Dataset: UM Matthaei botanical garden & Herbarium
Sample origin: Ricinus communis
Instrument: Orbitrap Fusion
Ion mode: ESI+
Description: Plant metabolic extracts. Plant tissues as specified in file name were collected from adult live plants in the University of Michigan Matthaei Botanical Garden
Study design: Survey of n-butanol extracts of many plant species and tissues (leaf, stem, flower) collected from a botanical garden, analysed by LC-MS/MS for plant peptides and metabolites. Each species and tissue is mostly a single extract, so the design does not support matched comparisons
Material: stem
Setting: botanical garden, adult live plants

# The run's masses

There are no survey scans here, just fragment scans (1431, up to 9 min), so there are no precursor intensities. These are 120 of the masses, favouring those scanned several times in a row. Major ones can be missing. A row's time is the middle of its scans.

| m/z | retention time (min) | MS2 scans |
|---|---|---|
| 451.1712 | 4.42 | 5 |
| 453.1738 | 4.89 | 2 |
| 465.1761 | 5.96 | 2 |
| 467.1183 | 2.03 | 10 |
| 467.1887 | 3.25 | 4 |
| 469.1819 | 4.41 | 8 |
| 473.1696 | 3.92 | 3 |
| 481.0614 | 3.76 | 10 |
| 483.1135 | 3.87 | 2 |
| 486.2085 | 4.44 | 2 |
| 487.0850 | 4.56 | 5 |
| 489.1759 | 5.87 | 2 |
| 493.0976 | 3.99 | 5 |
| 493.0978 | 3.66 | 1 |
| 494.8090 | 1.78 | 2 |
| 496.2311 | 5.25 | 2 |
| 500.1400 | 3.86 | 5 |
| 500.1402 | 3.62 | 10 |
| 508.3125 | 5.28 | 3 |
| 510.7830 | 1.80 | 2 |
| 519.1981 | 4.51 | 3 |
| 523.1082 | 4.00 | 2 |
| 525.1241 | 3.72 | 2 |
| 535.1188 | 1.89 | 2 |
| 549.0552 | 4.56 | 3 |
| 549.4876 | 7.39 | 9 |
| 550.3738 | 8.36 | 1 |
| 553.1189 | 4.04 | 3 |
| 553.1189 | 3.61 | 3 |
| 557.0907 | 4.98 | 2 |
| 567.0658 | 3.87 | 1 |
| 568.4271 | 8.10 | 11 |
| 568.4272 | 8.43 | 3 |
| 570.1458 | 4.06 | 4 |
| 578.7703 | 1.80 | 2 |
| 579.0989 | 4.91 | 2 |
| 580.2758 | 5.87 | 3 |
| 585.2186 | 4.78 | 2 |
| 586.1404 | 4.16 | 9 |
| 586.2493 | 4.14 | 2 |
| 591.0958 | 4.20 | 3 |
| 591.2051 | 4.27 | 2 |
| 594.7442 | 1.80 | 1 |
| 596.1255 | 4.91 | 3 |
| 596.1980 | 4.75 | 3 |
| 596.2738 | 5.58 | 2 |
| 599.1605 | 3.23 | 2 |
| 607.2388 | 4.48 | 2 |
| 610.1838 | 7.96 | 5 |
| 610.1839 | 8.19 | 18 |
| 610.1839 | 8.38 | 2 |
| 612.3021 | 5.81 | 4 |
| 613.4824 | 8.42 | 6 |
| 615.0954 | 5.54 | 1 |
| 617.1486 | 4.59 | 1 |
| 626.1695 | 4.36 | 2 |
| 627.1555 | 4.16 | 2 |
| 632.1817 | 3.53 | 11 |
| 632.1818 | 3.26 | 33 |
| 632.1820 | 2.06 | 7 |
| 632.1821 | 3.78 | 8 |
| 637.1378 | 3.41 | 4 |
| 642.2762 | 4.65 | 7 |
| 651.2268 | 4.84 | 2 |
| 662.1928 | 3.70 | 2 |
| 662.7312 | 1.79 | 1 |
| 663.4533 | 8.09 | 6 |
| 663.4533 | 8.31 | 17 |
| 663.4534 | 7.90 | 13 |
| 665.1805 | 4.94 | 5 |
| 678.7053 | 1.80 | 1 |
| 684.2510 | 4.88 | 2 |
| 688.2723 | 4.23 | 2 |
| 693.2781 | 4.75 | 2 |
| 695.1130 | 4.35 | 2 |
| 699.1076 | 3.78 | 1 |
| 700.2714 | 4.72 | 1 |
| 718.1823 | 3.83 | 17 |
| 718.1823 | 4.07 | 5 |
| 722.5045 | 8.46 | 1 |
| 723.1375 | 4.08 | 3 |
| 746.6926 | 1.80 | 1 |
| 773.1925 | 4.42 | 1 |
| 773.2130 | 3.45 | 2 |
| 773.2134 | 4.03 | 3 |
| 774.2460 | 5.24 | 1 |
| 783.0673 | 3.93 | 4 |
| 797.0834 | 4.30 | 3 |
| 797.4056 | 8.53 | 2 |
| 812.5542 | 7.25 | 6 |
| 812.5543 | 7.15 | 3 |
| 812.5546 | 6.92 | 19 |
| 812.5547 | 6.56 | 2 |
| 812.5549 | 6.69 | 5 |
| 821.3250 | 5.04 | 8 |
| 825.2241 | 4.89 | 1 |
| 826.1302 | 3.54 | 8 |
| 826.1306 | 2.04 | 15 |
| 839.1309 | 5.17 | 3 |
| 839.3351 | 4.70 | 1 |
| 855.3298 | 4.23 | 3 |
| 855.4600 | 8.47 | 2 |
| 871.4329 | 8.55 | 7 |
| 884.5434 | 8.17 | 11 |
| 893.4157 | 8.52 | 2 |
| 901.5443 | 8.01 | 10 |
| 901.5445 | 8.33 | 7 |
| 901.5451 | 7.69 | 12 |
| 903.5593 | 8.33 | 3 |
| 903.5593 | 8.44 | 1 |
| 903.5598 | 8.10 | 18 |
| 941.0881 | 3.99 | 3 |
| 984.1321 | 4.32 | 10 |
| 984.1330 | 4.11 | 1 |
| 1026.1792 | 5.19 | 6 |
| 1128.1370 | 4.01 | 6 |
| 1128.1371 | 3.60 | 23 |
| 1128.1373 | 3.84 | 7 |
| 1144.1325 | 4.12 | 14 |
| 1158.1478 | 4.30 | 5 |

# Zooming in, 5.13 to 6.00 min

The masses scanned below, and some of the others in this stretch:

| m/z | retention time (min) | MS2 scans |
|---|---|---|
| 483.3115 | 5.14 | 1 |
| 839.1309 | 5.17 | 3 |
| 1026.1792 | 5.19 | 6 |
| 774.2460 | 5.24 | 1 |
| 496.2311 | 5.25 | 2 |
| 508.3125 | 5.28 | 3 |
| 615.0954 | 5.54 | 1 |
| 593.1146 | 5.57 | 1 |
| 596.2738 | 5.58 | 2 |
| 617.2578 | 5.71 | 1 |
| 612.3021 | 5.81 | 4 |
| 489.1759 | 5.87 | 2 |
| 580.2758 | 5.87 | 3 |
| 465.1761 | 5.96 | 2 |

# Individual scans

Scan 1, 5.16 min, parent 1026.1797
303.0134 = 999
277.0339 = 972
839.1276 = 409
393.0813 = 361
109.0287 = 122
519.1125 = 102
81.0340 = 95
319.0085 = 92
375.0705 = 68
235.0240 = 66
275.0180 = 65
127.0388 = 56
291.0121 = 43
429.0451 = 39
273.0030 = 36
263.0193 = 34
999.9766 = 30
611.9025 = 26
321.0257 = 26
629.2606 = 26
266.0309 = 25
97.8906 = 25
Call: Tentative composition C45H40NO27+.
Peak assignments:
  m/z 81.0340 C5H5O+
  m/z 109.0287 C6H5O2+
  m/z 127.0388 C6H7O3+
  m/z 235.0240 C11H7O6+
  m/z 275.0180 C13H7O7+
  m/z 277.0339 C13H9O7+
  m/z 375.0705 C18H15O9+
  m/z 393.0813 C18H17O10+
  m/z 519.1125 C24H23O13+
  m/z 839.1276 C38H31O22+

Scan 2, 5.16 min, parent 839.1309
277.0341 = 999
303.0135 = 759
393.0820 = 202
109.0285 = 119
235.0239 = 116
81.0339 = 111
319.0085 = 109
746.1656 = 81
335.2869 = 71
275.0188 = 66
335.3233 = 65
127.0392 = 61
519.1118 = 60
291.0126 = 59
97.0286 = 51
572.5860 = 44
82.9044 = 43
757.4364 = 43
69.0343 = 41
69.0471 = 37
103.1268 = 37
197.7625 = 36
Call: C38H31O22+; most likely C38H30O22 as [M+H]+. No structure assigned.
Peak assignments:
  m/z 69.0343 C4H5O+
  m/z 81.0339 C5H5O+
  m/z 97.0286 C5H5O2+
  m/z 109.0285 C6H5O2+
  m/z 127.0392 C6H7O3+
  m/z 235.0239 C11H7O6+
  m/z 275.0188 C13H7O7+
  m/z 277.0341 C13H9O7+
  m/z 291.0126 C13H7O8+
  m/z 393.0820 C18H17O10+
  m/z 519.1118 C24H23O13+

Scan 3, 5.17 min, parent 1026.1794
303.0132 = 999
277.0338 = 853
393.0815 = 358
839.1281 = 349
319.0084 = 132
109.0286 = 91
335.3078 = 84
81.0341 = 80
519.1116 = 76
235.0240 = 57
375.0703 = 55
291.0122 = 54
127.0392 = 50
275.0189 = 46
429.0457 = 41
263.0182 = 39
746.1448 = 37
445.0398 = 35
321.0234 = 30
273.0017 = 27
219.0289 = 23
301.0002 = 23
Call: Tentative composition C45H40NO27+.
Peak assignments:
  m/z 81.0341 C5H5O+
  m/z 109.0286 C6H5O2+
  m/z 127.0392 C6H7O3+
  m/z 235.0240 C11H7O6+
  m/z 275.0189 C13H7O7+
  m/z 277.0338 C13H9O7+
  m/z 375.0703 C18H15O9+
  m/z 393.0815 C18H17O10+
  m/z 429.0457 C20H13O11+
  m/z 519.1116 C24H23O13+
  m/z 839.1281 C38H31O22+

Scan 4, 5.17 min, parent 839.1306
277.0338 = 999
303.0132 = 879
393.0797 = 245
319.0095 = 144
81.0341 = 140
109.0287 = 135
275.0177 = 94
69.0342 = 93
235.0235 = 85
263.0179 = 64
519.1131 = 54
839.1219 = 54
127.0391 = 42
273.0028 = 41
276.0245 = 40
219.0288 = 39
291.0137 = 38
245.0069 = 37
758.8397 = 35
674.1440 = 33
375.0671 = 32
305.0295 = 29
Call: C38H31O22+; most likely C38H30O22 as [M+H]+. No structure assigned. Likely class: Tannins.
Peak assignments:
  m/z 69.0342 C4H5O+
  m/z 81.0341 C5H5O+
  m/z 109.0287 C6H5O2+
  m/z 127.0391 C6H7O3+
  m/z 235.0235 C11H7O6+
  m/z 263.0179 C12H7O7+
  m/z 275.0177 C13H7O7+
  m/z 277.0338 C13H9O7+
  m/z 519.1131 C24H23O13+
  m/z 839.1219 C38H31O22+ precursor

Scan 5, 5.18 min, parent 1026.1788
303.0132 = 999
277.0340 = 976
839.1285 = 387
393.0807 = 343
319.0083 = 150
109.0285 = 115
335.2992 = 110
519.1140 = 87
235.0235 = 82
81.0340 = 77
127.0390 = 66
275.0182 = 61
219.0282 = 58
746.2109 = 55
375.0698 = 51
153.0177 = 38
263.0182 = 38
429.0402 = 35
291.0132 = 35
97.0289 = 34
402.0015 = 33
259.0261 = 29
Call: Tentative composition C45H40NO27+.
Peak assignments:
  m/z 81.0340 C5H5O+
  m/z 109.0285 C6H5O2+
  m/z 127.0390 C6H7O3+
  m/z 219.0282 C11H7O5+
  m/z 235.0235 C11H7O6+
  m/z 275.0182 C13H7O7+
  m/z 277.0340 C13H9O7+
  m/z 375.0698 C18H15O9+
  m/z 393.0807 C18H17O10+
  m/z 519.1140 C24H23O13+
  m/z 746.2109 C38H36NO15+
  m/z 839.1285 C38H31O22+

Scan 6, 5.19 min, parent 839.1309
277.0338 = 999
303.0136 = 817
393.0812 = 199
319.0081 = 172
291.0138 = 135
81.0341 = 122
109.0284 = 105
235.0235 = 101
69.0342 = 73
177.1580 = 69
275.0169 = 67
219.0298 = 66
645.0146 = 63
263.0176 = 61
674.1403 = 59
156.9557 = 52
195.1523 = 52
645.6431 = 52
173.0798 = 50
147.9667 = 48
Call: C38H31O22+; most likely C38H30O22 as [M+H]+. No structure assigned. Likely class: Tannins.
Peak assignments:
  m/z 69.0342 C4H5O+
  m/z 81.0341 C5H5O+
  m/z 109.0284 C6H5O2+
  m/z 219.0298 C11H7O5+
  m/z 235.0235 C11H7O6+
  m/z 263.0176 C12H7O7+
  m/z 277.0338 C13H9O7+
  m/z 291.0138 C13H7O8+
  m/z 393.0812 C18H17O10+

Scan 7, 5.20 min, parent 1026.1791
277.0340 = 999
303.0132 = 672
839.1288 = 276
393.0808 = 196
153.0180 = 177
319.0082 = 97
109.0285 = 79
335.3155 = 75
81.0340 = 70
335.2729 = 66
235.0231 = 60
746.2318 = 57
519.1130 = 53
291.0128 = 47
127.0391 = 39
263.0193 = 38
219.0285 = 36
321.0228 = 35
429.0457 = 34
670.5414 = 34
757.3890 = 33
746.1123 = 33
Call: Tentative composition C45H40NO27+.
Peak assignments:
  m/z 81.0340 C5H5O+
  m/z 109.0285 C6H5O2+
  m/z 153.0180 C7H5O4+
  m/z 235.0231 C11H7O6+
  m/z 277.0340 C13H9O7+
  m/z 291.0128 C13H7O8+
  m/z 393.0808 C18H17O10+
  m/z 519.1130 C24H23O13+
  m/z 839.1288 C38H31O22+

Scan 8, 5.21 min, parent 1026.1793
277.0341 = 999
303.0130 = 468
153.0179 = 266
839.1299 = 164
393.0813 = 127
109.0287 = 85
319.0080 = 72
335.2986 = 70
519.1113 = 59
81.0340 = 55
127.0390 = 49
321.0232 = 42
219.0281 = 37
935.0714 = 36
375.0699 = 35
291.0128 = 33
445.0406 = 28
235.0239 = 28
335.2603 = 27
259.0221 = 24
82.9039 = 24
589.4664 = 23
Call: Tentative composition C45H40NO27+.
Peak assignments:
  m/z 81.0340 C5H5O+
  m/z 109.0287 C6H5O2+
  m/z 127.0390 C6H7O3+
  m/z 153.0179 C7H5O4+
  m/z 277.0341 C13H9O7+
  m/z 321.0232 C14H9O9+
  m/z 393.0813 C18H17O10+
  m/z 839.1299 C38H31O22+

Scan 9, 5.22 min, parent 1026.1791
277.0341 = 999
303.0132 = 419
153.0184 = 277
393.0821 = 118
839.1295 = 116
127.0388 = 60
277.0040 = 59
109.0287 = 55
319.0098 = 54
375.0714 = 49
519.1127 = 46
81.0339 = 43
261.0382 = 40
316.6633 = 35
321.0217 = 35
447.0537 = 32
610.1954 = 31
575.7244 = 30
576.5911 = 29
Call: Tentative composition C45H40NO27+.
Peak assignments:
  m/z 81.0339 C5H5O+
  m/z 109.0287 C6H5O2+
  m/z 127.0388 C6H7O3+
  m/z 153.0184 C7H5O4+
  m/z 277.0341 C13H9O7+
  m/z 375.0714 C18H15O9+
  m/z 393.0821 C18H17O10+
  m/z 519.1127 C24H23O13+
  m/z 839.1295 C38H31O22+

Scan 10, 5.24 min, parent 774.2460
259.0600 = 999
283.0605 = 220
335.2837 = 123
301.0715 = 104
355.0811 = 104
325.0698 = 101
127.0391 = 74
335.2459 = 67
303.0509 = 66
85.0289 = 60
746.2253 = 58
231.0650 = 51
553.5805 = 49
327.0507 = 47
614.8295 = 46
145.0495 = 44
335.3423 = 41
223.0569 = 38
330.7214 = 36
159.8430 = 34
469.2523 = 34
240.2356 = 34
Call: Tentative composition C33H44NO20+.
Peak assignments:
  m/z 85.0289 C4H5O2+
  m/z 127.0391 C6H7O3+
  m/z 145.0495 C6H9O4+
  m/z 231.0650 C13H11O4+
  m/z 259.0600 C14H11O5+
  m/z 283.0605 C16H11O5+
  m/z 301.0715 C16H13O6+
  m/z 303.0509 C15H11O7+
  m/z 325.0698 C18H13O6+
  m/z 327.0507 C17H11O7+
  m/z 335.2837 C21H37NO2+•
  m/z 355.0811 C19H15O7+

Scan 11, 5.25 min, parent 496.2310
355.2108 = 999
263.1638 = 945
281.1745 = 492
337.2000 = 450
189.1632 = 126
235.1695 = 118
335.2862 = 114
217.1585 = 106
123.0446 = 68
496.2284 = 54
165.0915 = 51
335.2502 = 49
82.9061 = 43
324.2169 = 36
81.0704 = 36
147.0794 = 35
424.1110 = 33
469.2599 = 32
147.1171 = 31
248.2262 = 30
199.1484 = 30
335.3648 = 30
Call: Mass differences fit C2H8NO4P to 355.2108. By mass alone: 123.0446 C7H7O2+.

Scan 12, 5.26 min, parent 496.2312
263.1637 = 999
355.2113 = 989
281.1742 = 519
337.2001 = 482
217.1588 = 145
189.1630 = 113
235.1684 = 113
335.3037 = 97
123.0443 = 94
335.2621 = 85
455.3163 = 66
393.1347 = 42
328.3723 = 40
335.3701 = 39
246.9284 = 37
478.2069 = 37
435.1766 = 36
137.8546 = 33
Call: Mass differences fit C2H8NO4P to 355.2113. By mass alone: 123.0443 C7H7O2+. Candidate ion formulas, none certain: C21H39NO10P+, score 0.48; C26H35NNaO7+, score 0.29; C28H34NO7+, score 0.11.

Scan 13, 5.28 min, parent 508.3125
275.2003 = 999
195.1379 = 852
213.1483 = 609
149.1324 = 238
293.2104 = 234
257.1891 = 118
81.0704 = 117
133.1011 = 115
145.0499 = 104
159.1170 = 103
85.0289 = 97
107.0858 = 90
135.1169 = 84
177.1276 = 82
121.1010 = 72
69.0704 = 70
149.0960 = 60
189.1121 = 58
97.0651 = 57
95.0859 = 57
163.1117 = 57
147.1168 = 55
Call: C24H46NO10+; most likely C24H42O10 as [M+NH4]+. No structure assigned.
Peak assignments:
  m/z 69.0704 C5H9+
  m/z 81.0704 C6H9+
  m/z 85.0289 C4H5O2+
  m/z 95.0859 C7H11+
  m/z 97.0651 C6H9O+
  m/z 107.0858 C8H11+
  m/z 121.1010 C9H13+
  m/z 133.1011 C10H13+
  m/z 135.1169 C10H15+
  m/z 145.0499 C6H9O4+
  m/z 147.1168 C11H15+
  m/z 149.0960 C10H13O+
  m/z 149.1324 C11H17+
  m/z 159.1170 C12H15+
  m/z 163.1117 C11H15O+
  m/z 177.1276 C12H17O+
  m/z 189.1121 C9H17O4+
  m/z 195.1379 C12H19O2+
  m/z 213.1483 C12H21O3+
  m/z 257.1891 C18H25O+
  m/z 275.2003 C18H27O2+

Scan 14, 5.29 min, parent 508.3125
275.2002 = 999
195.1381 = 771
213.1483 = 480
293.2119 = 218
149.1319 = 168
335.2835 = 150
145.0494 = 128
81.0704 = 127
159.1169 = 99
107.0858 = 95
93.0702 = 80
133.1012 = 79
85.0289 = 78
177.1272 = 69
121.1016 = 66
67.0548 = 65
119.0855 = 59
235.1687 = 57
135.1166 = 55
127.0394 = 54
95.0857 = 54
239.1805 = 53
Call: C24H46NO10+; most likely C24H42O10 as [M+NH4]+. No structure assigned.
Peak assignments:
  m/z 67.0548 C5H7+
  m/z 81.0704 C6H9+
  m/z 85.0289 C4H5O2+
  m/z 93.0702 C7H9+
  m/z 95.0857 C7H11+
  m/z 107.0858 C8H11+
  m/z 119.0855 C9H11+
  m/z 121.1016 C9H13+
  m/z 127.0394 C6H7O3+
  m/z 133.1012 C10H13+
  m/z 135.1166 C10H15+
  m/z 145.0494 C6H9O4+
  m/z 149.1319 C11H17+
  m/z 159.1169 C12H15+
  m/z 177.1272 C12H17O+
  m/z 195.1381 C12H19O2+
  m/z 213.1483 C12H21O3+
  m/z 235.1687 C15H23O2+
  m/z 239.1805 C18H23+
  m/z 275.2002 C18H27O2+
  m/z 335.2835 C21H37NO2+•

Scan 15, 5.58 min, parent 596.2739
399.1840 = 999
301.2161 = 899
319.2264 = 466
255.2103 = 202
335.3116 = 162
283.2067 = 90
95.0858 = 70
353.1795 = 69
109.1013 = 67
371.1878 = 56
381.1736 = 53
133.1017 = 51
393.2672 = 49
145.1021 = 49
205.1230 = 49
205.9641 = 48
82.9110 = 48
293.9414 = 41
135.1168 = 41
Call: C26H46NO12S+; most likely C26H42O12S as [M+NH4]+. No structure assigned.
Peak assignments:
  m/z 95.0858 C7H11+
  m/z 109.1013 C8H13+
  m/z 133.1017 C10H13+
  m/z 135.1168 C10H15+
  m/z 145.1021 C11H13+
  m/z 205.1230 C13H17O2+
  m/z 255.2103 C19H27+
  m/z 283.2067 C20H27O+
  m/z 301.2161 C20H29O2+
  m/z 319.2264 C20H31O3+
  m/z 371.1878 C19H31O5S+
  m/z 393.2672 C20H41O5S+
  m/z 399.1840 C20H31O6S+

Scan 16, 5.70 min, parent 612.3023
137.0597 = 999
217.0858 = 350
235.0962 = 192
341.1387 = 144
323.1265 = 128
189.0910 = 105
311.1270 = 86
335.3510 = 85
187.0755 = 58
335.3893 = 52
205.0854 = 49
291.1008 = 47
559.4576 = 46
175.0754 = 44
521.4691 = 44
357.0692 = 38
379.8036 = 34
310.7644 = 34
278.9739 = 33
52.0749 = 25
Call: C30H46NO12+; most likely C30H42O12 as [M+NH4]+. No structure assigned.
Peak assignments:
  m/z 137.0597 C8H9O2+
  m/z 175.0754 C11H11O2+
  m/z 187.0755 C12H11O2+
  m/z 189.0910 C12H13O2+
  m/z 205.0854 C12H13O3+
  m/z 217.0858 C13H13O3+
  m/z 235.0962 C13H15O4+
  m/z 291.1008 C19H15O3+
  m/z 311.1270 C19H19O4+
  m/z 323.1265 C20H19O4+

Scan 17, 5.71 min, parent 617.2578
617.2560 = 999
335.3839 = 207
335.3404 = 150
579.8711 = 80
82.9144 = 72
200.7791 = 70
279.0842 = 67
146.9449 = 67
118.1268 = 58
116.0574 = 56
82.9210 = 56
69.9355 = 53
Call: Ion formula C32H41O12+; adduct and structure open. This scan alone may not settle the call.

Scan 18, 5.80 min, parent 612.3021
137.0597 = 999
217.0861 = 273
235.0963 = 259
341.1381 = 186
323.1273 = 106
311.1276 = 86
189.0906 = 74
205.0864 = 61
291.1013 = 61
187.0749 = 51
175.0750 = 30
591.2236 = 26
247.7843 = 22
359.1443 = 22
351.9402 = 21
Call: C30H46NO12+; most likely C30H42O12 as [M+NH4]+. No structure assigned.
Peak assignments:
  m/z 137.0597 C8H9O2+
  m/z 187.0749 C12H11O2+
  m/z 189.0906 C12H13O2+
  m/z 205.0864 C12H13O3+
  m/z 217.0861 C13H13O3+
  m/z 235.0963 C13H15O4+
  m/z 291.1013 C19H15O3+
  m/z 311.1276 C19H19O4+
  m/z 323.1273 C20H19O4+

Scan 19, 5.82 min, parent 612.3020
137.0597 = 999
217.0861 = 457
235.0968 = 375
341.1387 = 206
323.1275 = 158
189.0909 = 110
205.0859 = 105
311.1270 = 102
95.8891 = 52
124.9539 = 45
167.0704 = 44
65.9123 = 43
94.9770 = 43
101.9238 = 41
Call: C30H46NO12+; most likely C30H42O12 as [M+NH4]+. No structure assigned.
Peak assignments:
  m/z 137.0597 C8H9O2+
  m/z 167.0704 C9H11O3+
  m/z 189.0909 C12H13O2+
  m/z 205.0859 C12H13O3+
  m/z 217.0861 C13H13O3+
  m/z 235.0968 C13H15O4+
  m/z 311.1270 C19H19O4+
  m/z 323.1275 C20H19O4+

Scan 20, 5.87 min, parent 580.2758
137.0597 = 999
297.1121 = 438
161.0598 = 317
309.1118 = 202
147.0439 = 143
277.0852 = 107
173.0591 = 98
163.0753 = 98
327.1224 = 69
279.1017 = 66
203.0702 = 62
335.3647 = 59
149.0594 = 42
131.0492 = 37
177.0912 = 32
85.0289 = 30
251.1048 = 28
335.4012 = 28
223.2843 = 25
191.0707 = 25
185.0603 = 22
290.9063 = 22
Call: Tentative composition C29H42NO11+.
Peak assignments:
  m/z 137.0597 C8H9O2+
  m/z 147.0439 C9H7O2+
  m/z 149.0594 C9H9O2+
  m/z 161.0598 C10H9O2+
  m/z 163.0753 C10H11O2+
  m/z 173.0591 C11H9O2+
  m/z 203.0702 C12H11O3+
  m/z 277.0852 C18H13O3+
  m/z 279.1017 C18H15O3+
  m/z 297.1121 C18H17O4+
  m/z 309.1118 C19H17O4+
  m/z 327.1224 C19H19O5+

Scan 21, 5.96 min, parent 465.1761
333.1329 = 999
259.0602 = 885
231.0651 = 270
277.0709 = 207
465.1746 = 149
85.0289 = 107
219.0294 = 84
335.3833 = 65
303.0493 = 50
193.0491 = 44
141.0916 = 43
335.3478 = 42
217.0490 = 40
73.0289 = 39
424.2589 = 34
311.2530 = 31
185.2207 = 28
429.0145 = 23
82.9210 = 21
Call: C23H29O10+; most likely C23H28O10 as [M+H]+. No structure assigned.
Peak assignments:
  m/z 85.0289 C4H5O2+
  m/z 141.0916 C8H13O2+
  m/z 193.0491 C10H9O4+
  m/z 217.0490 C12H9O4+
  m/z 219.0294 C11H7O5+
  m/z 231.0651 C13H11O4+
  m/z 259.0602 C14H11O5+
  m/z 277.0709 C14H13O6+
  m/z 303.0493 C15H11O7+
  m/z 333.1329 C18H21O6+
  m/z 465.1746 C23H29O10+ precursor

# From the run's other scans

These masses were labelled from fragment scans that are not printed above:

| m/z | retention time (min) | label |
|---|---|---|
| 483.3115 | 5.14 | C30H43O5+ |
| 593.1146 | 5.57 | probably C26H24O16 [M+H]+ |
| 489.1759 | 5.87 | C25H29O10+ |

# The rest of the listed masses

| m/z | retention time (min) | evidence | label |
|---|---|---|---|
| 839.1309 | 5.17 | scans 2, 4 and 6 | probably C38H30O22 [M+H]+ |
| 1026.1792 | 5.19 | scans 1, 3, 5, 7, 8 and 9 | tentatively C45H40NO27+ |
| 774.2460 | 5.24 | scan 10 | tentatively C33H44NO20+ |
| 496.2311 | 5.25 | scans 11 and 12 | unlabelled |
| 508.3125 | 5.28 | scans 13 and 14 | probably C24H42O10 [M+NH4]+ |
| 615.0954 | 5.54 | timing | probably [M+Na]+ of the molecule that gives 593.1146 (C26H24O16) |
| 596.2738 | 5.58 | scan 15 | probably C26H42O12S [M+NH4]+ |
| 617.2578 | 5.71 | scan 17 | probably C32H41O12+ |
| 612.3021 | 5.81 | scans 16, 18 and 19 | probably C30H42O12 [M+NH4]+ |
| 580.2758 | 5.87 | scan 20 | tentatively C29H42NO11+ |
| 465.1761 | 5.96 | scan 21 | probably C23H28O10 [M+H]+ |

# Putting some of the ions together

- At 5.57 min, 2 masses probably come from one molecule, C26H24O16: 593.1146 [M+H]+ and 615.0954 [M+Na]+.